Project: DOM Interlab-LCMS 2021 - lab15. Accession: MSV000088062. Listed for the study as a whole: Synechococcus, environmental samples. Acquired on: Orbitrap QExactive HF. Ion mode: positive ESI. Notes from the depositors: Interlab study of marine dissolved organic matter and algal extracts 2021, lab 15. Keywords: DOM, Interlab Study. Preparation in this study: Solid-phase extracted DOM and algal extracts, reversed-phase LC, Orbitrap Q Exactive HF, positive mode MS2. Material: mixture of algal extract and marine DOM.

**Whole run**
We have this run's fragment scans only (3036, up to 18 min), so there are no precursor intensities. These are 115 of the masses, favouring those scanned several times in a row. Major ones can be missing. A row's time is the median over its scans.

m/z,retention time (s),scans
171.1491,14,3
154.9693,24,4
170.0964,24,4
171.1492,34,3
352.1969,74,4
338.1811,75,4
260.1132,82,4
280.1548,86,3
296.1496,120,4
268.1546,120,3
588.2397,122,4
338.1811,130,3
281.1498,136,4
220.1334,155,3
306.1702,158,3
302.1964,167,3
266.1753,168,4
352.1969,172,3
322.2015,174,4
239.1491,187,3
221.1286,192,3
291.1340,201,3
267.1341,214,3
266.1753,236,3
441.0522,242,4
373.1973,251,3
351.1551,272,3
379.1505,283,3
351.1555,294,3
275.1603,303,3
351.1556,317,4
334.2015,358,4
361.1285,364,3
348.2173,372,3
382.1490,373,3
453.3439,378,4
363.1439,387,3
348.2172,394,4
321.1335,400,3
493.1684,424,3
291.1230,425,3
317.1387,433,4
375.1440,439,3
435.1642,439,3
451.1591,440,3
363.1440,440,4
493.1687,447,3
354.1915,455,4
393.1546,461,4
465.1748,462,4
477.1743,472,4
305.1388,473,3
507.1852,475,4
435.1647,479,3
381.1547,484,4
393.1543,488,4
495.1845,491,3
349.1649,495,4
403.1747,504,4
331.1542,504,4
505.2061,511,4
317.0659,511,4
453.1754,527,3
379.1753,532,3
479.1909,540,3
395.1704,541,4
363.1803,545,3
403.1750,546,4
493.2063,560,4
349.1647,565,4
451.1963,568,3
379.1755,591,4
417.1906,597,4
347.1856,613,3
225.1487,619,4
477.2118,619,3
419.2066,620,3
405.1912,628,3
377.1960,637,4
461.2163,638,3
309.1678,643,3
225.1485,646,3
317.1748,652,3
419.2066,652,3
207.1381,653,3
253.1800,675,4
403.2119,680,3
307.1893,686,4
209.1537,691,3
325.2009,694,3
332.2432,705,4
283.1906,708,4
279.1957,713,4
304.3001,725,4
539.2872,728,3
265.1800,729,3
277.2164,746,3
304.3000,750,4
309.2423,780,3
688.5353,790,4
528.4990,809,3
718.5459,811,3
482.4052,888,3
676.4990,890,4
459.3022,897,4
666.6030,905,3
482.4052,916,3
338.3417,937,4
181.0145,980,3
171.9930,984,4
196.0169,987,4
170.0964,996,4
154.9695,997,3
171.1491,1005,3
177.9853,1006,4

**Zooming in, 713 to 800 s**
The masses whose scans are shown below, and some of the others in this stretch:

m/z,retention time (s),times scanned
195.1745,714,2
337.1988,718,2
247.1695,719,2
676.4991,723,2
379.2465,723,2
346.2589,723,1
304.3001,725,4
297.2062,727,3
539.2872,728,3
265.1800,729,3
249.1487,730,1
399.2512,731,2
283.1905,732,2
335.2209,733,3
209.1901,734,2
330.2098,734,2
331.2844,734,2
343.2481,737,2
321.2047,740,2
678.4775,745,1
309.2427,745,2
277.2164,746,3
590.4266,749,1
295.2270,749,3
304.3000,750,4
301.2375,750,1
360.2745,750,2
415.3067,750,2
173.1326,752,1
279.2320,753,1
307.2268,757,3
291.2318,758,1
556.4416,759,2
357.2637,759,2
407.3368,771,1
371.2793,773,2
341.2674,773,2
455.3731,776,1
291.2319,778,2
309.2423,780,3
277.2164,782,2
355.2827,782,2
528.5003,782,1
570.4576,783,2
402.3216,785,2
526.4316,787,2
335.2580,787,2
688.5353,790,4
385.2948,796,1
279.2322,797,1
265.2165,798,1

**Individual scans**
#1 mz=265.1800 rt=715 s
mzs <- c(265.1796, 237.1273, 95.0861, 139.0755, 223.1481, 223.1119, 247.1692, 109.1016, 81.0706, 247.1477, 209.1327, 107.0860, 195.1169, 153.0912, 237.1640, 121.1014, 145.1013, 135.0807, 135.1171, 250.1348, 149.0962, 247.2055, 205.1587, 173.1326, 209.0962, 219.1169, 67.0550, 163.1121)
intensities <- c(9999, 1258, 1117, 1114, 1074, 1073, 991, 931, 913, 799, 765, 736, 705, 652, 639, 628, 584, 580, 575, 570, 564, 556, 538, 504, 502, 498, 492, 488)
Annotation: Best ion formula, uncertain: C16H25O3+. This scan alone may not settle the call.
Annotated peaks: m/z 67.0550 C5H7+; m/z 81.0706 C6H9+; m/z 95.0861 C7H11+; m/z 107.0860 C8H11+; m/z 109.1016 C8H13+; m/z 121.1014 C9H13+; m/z 135.0807 C9H11O+; m/z 135.1171 C10H15+; m/z 139.0755 C8H11O2+; m/z 145.1013 C11H13+; m/z 149.0962 C10H13O+; m/z 153.0912 C9H13O2+; m/z 163.1121 C11H15O+; m/z 173.1326 C13H17+ (loss of C3H8O3); m/z 195.1169 C15H15+; m/z 205.1587 C14H21O+ (loss of C2H4O2); m/z 247.1692 C16H23O2+ (loss of H2O); m/z 265.1796 precursor

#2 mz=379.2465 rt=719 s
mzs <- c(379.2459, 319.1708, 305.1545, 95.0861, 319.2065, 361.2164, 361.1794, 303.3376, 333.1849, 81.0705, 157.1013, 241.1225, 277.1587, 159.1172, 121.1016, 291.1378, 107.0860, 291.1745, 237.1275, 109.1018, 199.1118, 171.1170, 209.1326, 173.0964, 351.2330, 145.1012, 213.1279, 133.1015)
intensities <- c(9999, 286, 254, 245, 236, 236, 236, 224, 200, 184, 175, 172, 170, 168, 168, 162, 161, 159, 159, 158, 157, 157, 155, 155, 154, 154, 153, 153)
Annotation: Best ion formula, uncertain: C20H36NaO5+. This scan alone may not settle the call.

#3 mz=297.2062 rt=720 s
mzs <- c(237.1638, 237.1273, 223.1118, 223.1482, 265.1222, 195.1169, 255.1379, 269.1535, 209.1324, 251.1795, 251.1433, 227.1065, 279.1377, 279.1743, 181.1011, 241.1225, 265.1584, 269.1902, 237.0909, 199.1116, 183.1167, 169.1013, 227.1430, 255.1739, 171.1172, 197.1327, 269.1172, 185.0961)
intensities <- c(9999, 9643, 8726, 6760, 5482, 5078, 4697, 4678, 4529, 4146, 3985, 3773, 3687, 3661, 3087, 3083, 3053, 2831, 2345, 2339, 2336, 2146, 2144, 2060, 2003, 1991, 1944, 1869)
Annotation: Best ion formula, uncertain: C17H29O4+. This ion alone may not settle the call.

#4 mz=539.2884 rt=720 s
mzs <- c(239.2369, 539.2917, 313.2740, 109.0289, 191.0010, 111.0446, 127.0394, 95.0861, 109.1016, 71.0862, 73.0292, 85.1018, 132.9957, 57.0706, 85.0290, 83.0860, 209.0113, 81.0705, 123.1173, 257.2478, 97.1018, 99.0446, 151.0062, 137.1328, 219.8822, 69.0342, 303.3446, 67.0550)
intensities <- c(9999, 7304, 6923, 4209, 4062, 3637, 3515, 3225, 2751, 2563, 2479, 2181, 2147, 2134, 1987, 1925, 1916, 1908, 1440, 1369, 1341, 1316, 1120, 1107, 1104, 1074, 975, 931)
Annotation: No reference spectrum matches. Candidate ion formulas, none certain: C25H47O10S+, score 0.14. Small ions: 137.1328 C10H17+, 127.0394 C6H7O3+, 123.1173 C9H15+, 111.0446 C6H7O2+, 109.1016 C8H13+, 109.0289 C6H5O2+, 99.0446 C5H7O2+, 97.1018 C7H13+, 95.0861 C7H11+, 85.1018 C6H13+, 85.0290 C4H5O2+, 83.0860 C6H11+, 81.0705 C6H9+, 73.0292 C3H5O2+, 71.0862 C5H11+, 69.0342 C4H5O+, 67.0550 C5H7+, 57.0706 C4H9+.

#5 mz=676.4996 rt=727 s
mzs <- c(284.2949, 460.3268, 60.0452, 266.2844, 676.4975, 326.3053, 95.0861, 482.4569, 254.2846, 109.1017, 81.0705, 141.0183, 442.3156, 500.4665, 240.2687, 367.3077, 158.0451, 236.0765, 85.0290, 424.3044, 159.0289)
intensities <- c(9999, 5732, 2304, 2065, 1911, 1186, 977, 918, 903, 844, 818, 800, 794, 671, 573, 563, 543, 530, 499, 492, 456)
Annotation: C36H70NO10+; most likely C36H69NO10 as [M+H]+. No structure assigned.
Annotated peaks: m/z 60.0452 C2H6NO+; m/z 81.0705 C6H9+; m/z 85.0290 C4H5O2+; m/z 95.0861 C7H11+; m/z 109.1017 C8H13+; m/z 141.0183 C6H5O4+; m/z 158.0451 C6H8NO4+; m/z 159.0289 C6H7O5+; m/z 236.0765 C8H14NO7+; m/z 240.2687 C16H34N+; m/z 254.2846 C17H36N+; m/z 266.2844 C18H36N+; m/z 284.2949 C18H38NO+; m/z 326.3053 C20H40NO2+; m/z 460.3268 C24H46NO7+; m/z 482.4569 C30H60NO3+; m/z 676.4975 precursor

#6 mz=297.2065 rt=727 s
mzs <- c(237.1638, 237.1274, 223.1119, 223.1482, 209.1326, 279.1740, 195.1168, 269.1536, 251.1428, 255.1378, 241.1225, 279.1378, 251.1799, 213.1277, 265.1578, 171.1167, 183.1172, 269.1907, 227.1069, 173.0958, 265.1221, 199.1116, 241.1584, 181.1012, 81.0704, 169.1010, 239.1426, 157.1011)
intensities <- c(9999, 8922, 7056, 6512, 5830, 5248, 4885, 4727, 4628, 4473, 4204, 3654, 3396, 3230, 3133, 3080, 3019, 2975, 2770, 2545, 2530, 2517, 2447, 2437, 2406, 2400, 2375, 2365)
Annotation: Best ion formula, uncertain: C17H29O4+. This ion alone may not settle the call.

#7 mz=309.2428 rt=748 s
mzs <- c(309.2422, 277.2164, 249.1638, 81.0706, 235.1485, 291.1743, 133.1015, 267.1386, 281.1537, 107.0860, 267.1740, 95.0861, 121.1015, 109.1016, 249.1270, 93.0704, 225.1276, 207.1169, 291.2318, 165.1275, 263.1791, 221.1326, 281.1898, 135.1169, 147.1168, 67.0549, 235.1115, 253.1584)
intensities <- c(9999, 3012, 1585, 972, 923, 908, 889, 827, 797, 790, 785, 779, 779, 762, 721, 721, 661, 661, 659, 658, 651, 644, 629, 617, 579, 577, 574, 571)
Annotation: Ion formula C19H33O3+; adduct and structure open.
Annotated peaks: m/z 67.0549 C5H7+; m/z 81.0706 C6H9+; m/z 93.0704 C7H9+; m/z 95.0861 C7H11+; m/z 107.0860 C8H11+; m/z 109.1016 C8H13+; m/z 121.1015 C9H13+; m/z 133.1015 C10H13+; m/z 135.1169 C10H15+; m/z 147.1168 C11H15+; m/z 165.1275 C11H17O+; m/z 277.2164 C18H29O2+ (loss of CH4O); m/z 291.2318 C19H31O2+ (loss of H2O); m/z 309.2422 precursor

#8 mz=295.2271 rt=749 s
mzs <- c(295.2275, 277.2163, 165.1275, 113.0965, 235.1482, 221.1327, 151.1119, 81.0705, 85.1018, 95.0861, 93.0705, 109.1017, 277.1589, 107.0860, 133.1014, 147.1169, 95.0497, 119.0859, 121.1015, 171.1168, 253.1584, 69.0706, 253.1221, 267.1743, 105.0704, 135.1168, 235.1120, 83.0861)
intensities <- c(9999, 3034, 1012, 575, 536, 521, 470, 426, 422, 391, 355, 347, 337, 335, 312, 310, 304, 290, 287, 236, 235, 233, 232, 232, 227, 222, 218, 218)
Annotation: Ion formula C18H31O3+; adduct and structure open.
Annotated peaks: m/z 69.0706 C5H9+; m/z 81.0705 C6H9+; m/z 83.0861 C6H11+; m/z 85.1018 C6H13+; m/z 93.0705 C7H9+; m/z 95.0497 C6H7O+; m/z 95.0861 C7H11+; m/z 105.0704 C8H9+; m/z 107.0860 C8H11+; m/z 109.1017 C8H13+; m/z 113.0965 C7H13O+; m/z 119.0859 C9H11+; m/z 121.1015 C9H13+; m/z 133.1014 C10H13+; m/z 135.1168 C10H15+; m/z 147.1169 C11H15+; m/z 151.1119 C10H15O+; m/z 165.1275 C11H17O+; m/z 277.2163 C18H29O2+ (loss of H2O); m/z 295.2275 precursor

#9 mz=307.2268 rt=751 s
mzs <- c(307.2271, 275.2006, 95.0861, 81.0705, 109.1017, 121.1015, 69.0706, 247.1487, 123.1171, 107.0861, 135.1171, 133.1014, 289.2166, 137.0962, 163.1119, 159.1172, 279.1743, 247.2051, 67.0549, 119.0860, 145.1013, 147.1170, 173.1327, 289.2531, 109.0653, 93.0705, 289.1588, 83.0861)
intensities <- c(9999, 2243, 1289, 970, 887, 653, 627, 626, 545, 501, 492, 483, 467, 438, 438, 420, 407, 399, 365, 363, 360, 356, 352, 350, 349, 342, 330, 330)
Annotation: Ion formula C19H31O3+; adduct and structure open.
Annotated peaks: m/z 67.0549 C5H7+; m/z 69.0706 C5H9+; m/z 81.0705 C6H9+; m/z 83.0861 C6H11+; m/z 93.0705 C7H9+; m/z 95.0861 C7H11+; m/z 107.0861 C8H11+; m/z 109.0653 C7H9O+; m/z 109.1017 C8H13+; m/z 119.0860 C9H11+; m/z 121.1015 C9H13+; m/z 123.1171 C9H15+; m/z 133.1014 C10H13+; m/z 135.1171 C10H15+; m/z 137.0962 C9H13O+; m/z 145.1013 C11H13+; m/z 147.1170 C11H15+; m/z 159.1172 C12H15+; m/z 163.1119 C11H15O+; m/z 173.1327 C13H17+; m/z 275.2006 C18H27O2+ (loss of CH4O); m/z 289.2166 C19H29O2+ (loss of H2O); m/z 307.2271 precursor

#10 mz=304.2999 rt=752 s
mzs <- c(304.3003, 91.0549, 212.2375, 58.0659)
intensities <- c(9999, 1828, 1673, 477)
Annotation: Benzododecinium, CCCCCCCCCCCC[N+](C)(C)Cc1ccccc1 or a close isomer (C21H38N, [M]+). Class: Benzene and substituted derivatives.
Annotated peaks: m/z 58.0659 C3H8N+; m/z 91.0549 C7H7+; m/z 212.2375 C14H30N+ (loss of C7H8); m/z 304.3003 precursor

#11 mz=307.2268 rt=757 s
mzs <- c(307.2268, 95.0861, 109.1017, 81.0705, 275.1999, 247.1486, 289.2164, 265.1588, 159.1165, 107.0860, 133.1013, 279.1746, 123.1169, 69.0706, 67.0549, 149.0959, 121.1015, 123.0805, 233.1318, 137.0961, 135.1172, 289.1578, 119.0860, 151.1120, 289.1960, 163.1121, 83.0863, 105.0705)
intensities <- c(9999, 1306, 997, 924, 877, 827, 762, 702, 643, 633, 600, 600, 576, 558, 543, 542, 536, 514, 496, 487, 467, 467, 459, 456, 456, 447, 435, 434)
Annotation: Ion formula C19H31O3+; adduct and structure open.
Annotated peaks: m/z 67.0549 C5H7+; m/z 69.0706 C5H9+; m/z 81.0705 C6H9+; m/z 83.0863 C6H11+; m/z 95.0861 C7H11+; m/z 105.0705 C8H9+; m/z 107.0860 C8H11+; m/z 109.1017 C8H13+; m/z 119.0860 C9H11+; m/z 121.1015 C9H13+; m/z 123.0805 C8H11O+; m/z 123.1169 C9H15+; m/z 133.1013 C10H13+; m/z 135.1172 C10H15+; m/z 137.0961 C9H13O+; m/z 149.0959 C10H13O+; m/z 151.1120 C10H15O+; m/z 159.1165 C12H15+; m/z 163.1121 C11H15O+; m/z 289.2164 C19H29O2+ (loss of H2O); m/z 307.2268 precursor

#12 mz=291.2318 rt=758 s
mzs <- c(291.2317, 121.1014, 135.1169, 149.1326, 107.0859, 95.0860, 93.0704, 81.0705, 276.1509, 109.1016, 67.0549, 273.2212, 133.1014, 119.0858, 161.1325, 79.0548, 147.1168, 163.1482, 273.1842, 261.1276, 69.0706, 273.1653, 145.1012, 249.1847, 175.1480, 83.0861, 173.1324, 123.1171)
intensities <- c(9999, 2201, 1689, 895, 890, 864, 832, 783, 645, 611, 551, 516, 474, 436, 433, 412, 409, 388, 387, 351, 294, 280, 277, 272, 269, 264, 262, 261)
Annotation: Ion formula C19H31O2+; adduct and structure open. Class: Fatty Acyls.
Annotated peaks: m/z 67.0549 C5H7+; m/z 69.0706 C5H9+; m/z 79.0548 C6H7+; m/z 81.0705 C6H9+; m/z 83.0861 C6H11+; m/z 93.0704 C7H9+; m/z 95.0860 C7H11+; m/z 107.0859 C8H11+; m/z 109.1016 C8H13+; m/z 119.0858 C9H11+; m/z 121.1014 C9H13+; m/z 123.1171 C9H15+; m/z 133.1014 C10H13+; m/z 135.1169 C10H15+; m/z 145.1012 C11H13+; m/z 147.1168 C11H15+; m/z 149.1326 C11H17+; m/z 161.1325 C12H17+; m/z 163.1482 C12H19+; m/z 173.1324 C13H17+; m/z 175.1480 C13H19+; m/z 249.1847 C16H25O2+ (loss of C3H6); m/z 273.2212 C19H29O+ (loss of H2O); m/z 291.2317 precursor

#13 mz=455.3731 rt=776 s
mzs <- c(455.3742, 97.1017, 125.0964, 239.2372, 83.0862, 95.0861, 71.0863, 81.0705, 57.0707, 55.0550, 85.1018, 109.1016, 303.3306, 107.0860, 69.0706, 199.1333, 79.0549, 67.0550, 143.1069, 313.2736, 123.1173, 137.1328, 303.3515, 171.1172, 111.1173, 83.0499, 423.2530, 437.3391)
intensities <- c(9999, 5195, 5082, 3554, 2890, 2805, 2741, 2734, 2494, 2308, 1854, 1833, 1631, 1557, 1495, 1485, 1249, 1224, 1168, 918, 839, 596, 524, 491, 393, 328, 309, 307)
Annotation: Best ion formula, uncertain: C27H51O5+. Class: Glycerolipids.
Annotated peaks: m/z 55.0550 C4H7+; m/z 57.0707 C4H9+; m/z 67.0550 C5H7+; m/z 69.0706 C5H9+; m/z 71.0863 C5H11+; m/z 79.0549 C6H7+; m/z 81.0705 C6H9+; m/z 83.0499 C5H7O+; m/z 83.0862 C6H11+; m/z 85.1018 C6H13+; m/z 95.0861 C7H11+; m/z 97.1017 C7H13+; m/z 107.0860 C8H11+; m/z 109.1016 C8H13+; m/z 111.1173 C8H15+; m/z 123.1173 C9H15+; m/z 125.0964 C8H13O+; m/z 137.1328 C10H17+; m/z 143.1069 C8H15O2+; m/z 171.1172 C13H15+; m/z 199.1333 C11H19O3+; m/z 239.2372 C16H31O+; m/z 313.2736 C19H37O3+; m/z 455.3742 precursor

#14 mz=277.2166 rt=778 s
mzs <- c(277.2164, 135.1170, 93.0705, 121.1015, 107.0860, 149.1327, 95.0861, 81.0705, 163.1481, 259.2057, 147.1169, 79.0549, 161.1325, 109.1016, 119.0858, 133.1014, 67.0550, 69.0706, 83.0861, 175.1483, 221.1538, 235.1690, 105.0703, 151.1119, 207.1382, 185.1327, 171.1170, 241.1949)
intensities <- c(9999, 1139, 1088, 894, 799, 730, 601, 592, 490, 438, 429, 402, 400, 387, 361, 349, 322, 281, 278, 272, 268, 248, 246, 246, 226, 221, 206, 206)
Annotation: Ion formula C18H29O2+; adduct and structure open.
Annotated peaks: m/z 67.0550 C5H7+; m/z 69.0706 C5H9+; m/z 79.0549 C6H7+; m/z 81.0705 C6H9+; m/z 83.0861 C6H11+; m/z 93.0705 C7H9+; m/z 95.0861 C7H11+; m/z 105.0703 C8H9+; m/z 107.0860 C8H11+; m/z 109.1016 C8H13+; m/z 119.0858 C9H11+; m/z 121.1015 C9H13+; m/z 133.1014 C10H13+; m/z 135.1170 C10H15+; m/z 147.1169 C11H15+; m/z 149.1327 C11H17+; m/z 151.1119 C10H15O+; m/z 161.1325 C12H17+; m/z 163.1481 C12H19+; m/z 175.1483 C13H19+; m/z 207.1382 C13H19O2+ (loss of C5H10); m/z 221.1538 C14H21O2+ (loss of C4H8); m/z 235.1690 C15H23O2+ (loss of C3H6); m/z 241.1949 C18H25+ (loss of 2 H2O); m/z 259.2057 C18H27O+ (loss of H2O); m/z 277.2164 precursor

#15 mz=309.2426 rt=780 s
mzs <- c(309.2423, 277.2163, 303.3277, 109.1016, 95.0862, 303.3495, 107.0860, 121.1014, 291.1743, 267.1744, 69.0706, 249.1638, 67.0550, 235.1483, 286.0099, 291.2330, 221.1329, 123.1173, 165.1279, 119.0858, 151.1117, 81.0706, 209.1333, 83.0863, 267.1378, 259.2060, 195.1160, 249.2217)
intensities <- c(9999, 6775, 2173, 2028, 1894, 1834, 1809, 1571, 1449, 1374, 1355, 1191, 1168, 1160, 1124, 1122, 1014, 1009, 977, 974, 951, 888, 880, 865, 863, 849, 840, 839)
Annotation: Ion formula C19H33O3+; adduct and structure open.
Annotated peaks: m/z 67.0550 C5H7+; m/z 69.0706 C5H9+; m/z 81.0706 C6H9+; m/z 83.0863 C6H11+; m/z 95.0862 C7H11+; m/z 107.0860 C8H11+; m/z 109.1016 C8H13+; m/z 119.0858 C9H11+; m/z 121.1014 C9H13+; m/z 123.1173 C9H15+; m/z 151.1117 C10H15O+; m/z 165.1279 C11H17O+; m/z 249.2217 C17H29O+ (loss of C2H4O2); m/z 259.2060 C18H27O+; m/z 277.2163 C18H29O2+ (loss of CH4O); m/z 291.2330 C19H31O2+ (loss of H2O); m/z 309.2423 precursor

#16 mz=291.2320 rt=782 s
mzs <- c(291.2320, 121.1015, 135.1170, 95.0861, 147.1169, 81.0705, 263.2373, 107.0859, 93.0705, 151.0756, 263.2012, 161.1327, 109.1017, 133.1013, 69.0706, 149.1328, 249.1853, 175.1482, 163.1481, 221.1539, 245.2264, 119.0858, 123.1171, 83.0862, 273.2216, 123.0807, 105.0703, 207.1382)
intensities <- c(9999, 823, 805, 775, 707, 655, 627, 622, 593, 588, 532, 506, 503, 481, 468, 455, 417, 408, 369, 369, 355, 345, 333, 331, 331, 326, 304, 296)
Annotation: Ion formula C19H31O2+; adduct and structure open.
Annotated peaks: m/z 69.0706 C5H9+; m/z 81.0705 C6H9+; m/z 83.0862 C6H11+; m/z 93.0705 C7H9+; m/z 95.0861 C7H11+; m/z 105.0703 C8H9+; m/z 107.0859 C8H11+; m/z 109.1017 C8H13+; m/z 119.0858 C9H11+; m/z 121.1015 C9H13+; m/z 123.0807 C8H11O+; m/z 123.1171 C9H15+; m/z 133.1013 C10H13+; m/z 135.1170 C10H15+; m/z 147.1169 C11H15+; m/z 149.1328 C11H17+; m/z 151.0756 C9H11O2+; m/z 161.1327 C12H17+; m/z 163.1481 C12H19+; m/z 175.1482 C13H19+; m/z 207.1382 C13H19O2+ (loss of C6H12); m/z 221.1539 C14H21O2+ (loss of C5H10); m/z 245.2264 C18H29+ (loss of CH2O2); m/z 249.1853 C16H25O2+ (loss of C3H6); m/z 263.2012 C17H27O2+ (loss of C2H4); m/z 263.2373 C18H31O+ (loss of CO); m/z 273.2216 C19H29O+ (loss of H2O); m/z 291.2320 precursor

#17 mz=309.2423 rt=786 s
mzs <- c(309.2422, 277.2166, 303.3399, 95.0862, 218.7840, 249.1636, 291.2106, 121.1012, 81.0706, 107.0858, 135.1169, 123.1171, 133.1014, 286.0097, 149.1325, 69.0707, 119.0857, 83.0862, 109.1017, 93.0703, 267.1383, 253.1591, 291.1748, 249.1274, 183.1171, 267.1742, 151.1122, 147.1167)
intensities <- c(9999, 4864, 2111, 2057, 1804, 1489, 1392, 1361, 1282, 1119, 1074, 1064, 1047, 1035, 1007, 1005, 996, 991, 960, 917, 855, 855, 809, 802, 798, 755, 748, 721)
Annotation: Ion formula C19H33O3+; adduct and structure open.
Annotated peaks: m/z 69.0707 C5H9+; m/z 81.0706 C6H9+; m/z 83.0862 C6H11+; m/z 93.0703 C7H9+; m/z 95.0862 C7H11+; m/z 107.0858 C8H11+; m/z 109.1017 C8H13+; m/z 119.0857 C9H11+; m/z 121.1012 C9H13+; m/z 123.1171 C9H15+; m/z 133.1014 C10H13+; m/z 135.1169 C10H15+; m/z 147.1167 C11H15+; m/z 149.1325 C11H17+; m/z 151.1122 C10H15O+; m/z 277.2166 C18H29O2+ (loss of CH4O); m/z 309.2422 precursor

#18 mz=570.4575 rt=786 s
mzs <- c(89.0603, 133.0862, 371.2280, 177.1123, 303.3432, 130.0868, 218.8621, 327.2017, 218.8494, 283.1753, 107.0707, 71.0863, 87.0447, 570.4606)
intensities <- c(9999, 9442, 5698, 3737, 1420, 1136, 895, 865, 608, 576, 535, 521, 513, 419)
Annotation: C29H64NO9+; most likely C29H60O9 as [M+NH4]+. No structure assigned. Class: Organooxygen compounds.
Annotated peaks: m/z 71.0863 C5H11+; m/z 87.0447 C4H7O2+; m/z 89.0603 C4H9O2+; m/z 107.0707 C4H11O3+; m/z 133.0862 C6H13O3+; m/z 177.1123 C8H17O4+; m/z 283.1753 C12H27O7+; m/z 327.2017 C14H31O8+; m/z 371.2280 C16H35O9+; m/z 570.4606 precursor
Chance of each structure for C29H60O9 [M+NH4]+: CCCCCCCCCCCC(C)OCCOCCOCCOCCOCCOCCOCCOCCO: 0.26; CCCCCCCCCCCCCOCCOCCOCCOCCOCCOCCOCCOCCO: 0.14; CCCCCCCCCCC(CC)OCCOCCOCCOCCOCCOCCOCCOCCO (in silico): 0.04; CCCCCCC(CCCCCC)OCCOCCOCCOCCOCCOCCOCCOCCO (in silico): 0.03; not listed: 0.53

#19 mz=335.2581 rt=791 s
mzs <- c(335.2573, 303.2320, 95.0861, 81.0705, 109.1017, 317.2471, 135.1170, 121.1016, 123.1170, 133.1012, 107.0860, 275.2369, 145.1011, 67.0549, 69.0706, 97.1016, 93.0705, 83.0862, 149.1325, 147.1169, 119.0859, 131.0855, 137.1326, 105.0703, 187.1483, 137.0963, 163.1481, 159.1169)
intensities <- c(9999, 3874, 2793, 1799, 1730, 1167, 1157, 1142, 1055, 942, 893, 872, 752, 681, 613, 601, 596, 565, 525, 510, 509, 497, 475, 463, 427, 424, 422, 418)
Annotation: Ion formula C21H35O3+; adduct and structure open.
Annotated peaks: m/z 67.0549 C5H7+; m/z 69.0706 C5H9+; m/z 81.0705 C6H9+; m/z 83.0862 C6H11+; m/z 93.0705 C7H9+; m/z 95.0861 C7H11+; m/z 97.1016 C7H13+; m/z 105.0703 C8H9+; m/z 107.0860 C8H11+; m/z 109.1017 C8H13+; m/z 119.0859 C9H11+; m/z 121.1016 C9H13+; m/z 123.1170 C9H15+; m/z 131.0855 C10H11+; m/z 133.1012 C10H13+; m/z 135.1170 C10H15+; m/z 137.0963 C9H13O+; m/z 137.1326 C10H17+; m/z 145.1011 C11H13+; m/z 147.1169 C11H15+; m/z 149.1325 C11H17+; m/z 159.1169 C12H15+; m/z 163.1481 C12H19+; m/z 187.1483 C14H19+; m/z 275.2369 C19H31O+ (loss of C2H4O2); m/z 303.2320 C20H31O2+ (loss of CH4O); m/z 317.2471 C21H33O2+ (loss of H2O); m/z 335.2573 precursor

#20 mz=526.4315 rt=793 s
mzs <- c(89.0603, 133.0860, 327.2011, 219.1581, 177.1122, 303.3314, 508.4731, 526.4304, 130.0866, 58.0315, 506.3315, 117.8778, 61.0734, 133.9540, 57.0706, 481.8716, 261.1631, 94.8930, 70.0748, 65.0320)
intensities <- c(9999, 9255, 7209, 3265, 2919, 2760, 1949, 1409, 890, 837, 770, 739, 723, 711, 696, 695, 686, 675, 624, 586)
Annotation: C27H60NO8+; most likely C27H56O8 as [M+NH4]+. No structure assigned. Class: Organooxygen compounds.
Annotated peaks: m/z 57.0706 C4H9+; m/z 327.2011 C14H31O8+; m/z 526.4304 precursor
Chance of each structure for C27H56O8 [M+NH4]+: CCCCCCCCCCCCCOCCOCCOCCOCCOCCOCCOCCO: 0.19; CCCCCCCCCCCC(C)OCCOCCOCCOCCOCCOCCOCCO (in silico): 0.10; not listed: 0.71

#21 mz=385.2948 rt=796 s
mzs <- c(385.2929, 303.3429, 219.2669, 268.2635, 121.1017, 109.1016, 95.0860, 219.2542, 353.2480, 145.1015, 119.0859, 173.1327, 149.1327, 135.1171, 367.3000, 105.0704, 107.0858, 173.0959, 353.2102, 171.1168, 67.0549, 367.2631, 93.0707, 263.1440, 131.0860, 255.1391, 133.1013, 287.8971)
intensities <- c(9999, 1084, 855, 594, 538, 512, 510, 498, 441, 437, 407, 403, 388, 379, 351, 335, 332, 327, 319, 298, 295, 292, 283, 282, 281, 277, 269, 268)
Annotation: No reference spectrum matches. No confident formula. Small ions: 173.1327 C13H17+, 171.1168 C13H15+, 149.1327 C11H17+, 145.1015 C11H13+, 135.1171 C10H15+, 133.1013 C10H13+, 131.0860 C10H11+, 121.1017 C9H13+, 119.0859 C9H11+, 109.1016 C8H13+, 107.0858 C8H11+, 105.0704 C8H9+, 95.0860 C7H11+, 93.0707 C7H9+, 67.0549 C5H7+.

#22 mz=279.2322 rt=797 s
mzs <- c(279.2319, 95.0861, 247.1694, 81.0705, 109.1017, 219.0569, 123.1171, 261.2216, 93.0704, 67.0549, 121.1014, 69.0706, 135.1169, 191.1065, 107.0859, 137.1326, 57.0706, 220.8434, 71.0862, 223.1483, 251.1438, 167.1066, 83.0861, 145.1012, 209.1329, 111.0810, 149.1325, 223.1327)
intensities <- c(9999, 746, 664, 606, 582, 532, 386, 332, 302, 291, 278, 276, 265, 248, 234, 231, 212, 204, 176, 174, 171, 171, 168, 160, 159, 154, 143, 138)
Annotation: Ion formula C18H31O2+; adduct and structure open.
Annotated peaks: m/z 57.0706 C4H9+; m/z 67.0549 C5H7+; m/z 69.0706 C5H9+; m/z 71.0862 C5H11+; m/z 81.0705 C6H9+; m/z 83.0861 C6H11+; m/z 93.0704 C7H9+; m/z 95.0861 C7H11+; m/z 107.0859 C8H11+; m/z 109.1017 C8H13+; m/z 111.0810 C7H11O+; m/z 121.1014 C9H13+; m/z 123.1171 C9H15+; m/z 135.1169 C10H15+; m/z 137.1326 C10H17+; m/z 145.1012 C11H13+; m/z 149.1325 C11H17+; m/z 167.1066 C10H15O2+; m/z 261.2216 C18H29O+ (loss of H2O); m/z 279.2319 precursor

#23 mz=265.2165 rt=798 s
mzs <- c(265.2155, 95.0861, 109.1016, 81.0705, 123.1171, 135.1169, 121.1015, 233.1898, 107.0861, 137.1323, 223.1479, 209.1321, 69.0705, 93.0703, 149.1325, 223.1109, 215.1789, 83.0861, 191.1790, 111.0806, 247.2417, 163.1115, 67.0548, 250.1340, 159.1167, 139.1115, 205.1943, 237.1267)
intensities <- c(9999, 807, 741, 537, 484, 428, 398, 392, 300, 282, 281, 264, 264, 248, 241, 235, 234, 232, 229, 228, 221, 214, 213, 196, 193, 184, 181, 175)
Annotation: A weak lead: FA 16:3 methyl ester, C17H28O2, [M+H]+.
Annotated peaks: m/z 67.0548 C5H7+; m/z 69.0705 C5H9+; m/z 81.0705 C6H9+; m/z 83.0861 C6H11+; m/z 93.0703 C7H9+; m/z 95.0861 C7H11+; m/z 107.0861 C8H11+; m/z 109.1016 C8H13+; m/z 111.0806 C7H11O+; m/z 121.1015 C9H13+; m/z 123.1171 C9H15+; m/z 135.1169 C10H15+; m/z 137.1323 C10H17+; m/z 139.1115 C9H15O+; m/z 149.1325 C11H17+; m/z 163.1115 C11H15O+; m/z 191.1790 C14H23+ (loss of C3H6O2); m/z 233.1898 C16H25O+ (loss of CH4O); m/z 265.2155 precursor

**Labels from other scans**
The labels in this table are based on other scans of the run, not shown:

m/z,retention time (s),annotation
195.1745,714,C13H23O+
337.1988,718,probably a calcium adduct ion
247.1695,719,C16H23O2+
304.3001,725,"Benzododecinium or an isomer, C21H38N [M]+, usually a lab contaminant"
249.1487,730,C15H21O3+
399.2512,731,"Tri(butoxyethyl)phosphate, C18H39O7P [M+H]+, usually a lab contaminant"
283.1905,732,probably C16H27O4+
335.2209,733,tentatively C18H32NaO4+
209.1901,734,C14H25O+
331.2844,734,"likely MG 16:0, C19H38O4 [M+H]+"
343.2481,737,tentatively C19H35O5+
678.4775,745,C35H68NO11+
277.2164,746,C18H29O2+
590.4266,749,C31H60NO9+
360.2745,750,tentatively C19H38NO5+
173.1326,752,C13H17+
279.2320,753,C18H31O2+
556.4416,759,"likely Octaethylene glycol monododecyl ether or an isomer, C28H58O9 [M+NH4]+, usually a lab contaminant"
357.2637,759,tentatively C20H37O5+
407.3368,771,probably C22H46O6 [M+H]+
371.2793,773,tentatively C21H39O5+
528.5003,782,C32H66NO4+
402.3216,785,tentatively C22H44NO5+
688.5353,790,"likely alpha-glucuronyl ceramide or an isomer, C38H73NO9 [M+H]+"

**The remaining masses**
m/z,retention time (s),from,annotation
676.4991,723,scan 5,probably C36H69NO10 [M+H]+
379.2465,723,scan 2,tentatively C20H36NaO5+
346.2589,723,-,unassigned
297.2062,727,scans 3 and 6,tentatively C17H29O4+
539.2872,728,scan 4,unassigned
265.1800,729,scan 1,tentatively C16H25O3+
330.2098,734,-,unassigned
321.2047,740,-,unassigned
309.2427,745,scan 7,C19H33O3+
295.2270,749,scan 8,C18H31O3+
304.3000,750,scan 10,"Benzododecinium or an isomer, C21H38N [M]+, usually a lab contaminant"
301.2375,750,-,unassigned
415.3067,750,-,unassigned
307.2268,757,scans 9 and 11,C19H31O3+
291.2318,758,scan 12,C19H31O2+
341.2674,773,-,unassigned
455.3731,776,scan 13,tentatively C27H51O5+
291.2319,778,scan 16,C19H31O2+
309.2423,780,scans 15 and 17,C19H33O3+
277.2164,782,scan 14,C18H29O2+
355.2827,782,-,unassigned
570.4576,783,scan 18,probably C29H60O9 [M+NH4]+
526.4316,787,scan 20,probably C27H56O8 [M+NH4]+
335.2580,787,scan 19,C21H35O3+
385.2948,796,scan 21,unassigned
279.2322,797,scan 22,C18H31O2+
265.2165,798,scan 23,"tentatively FA 16:3 methyl ester, C17H28O2 [M+H]+"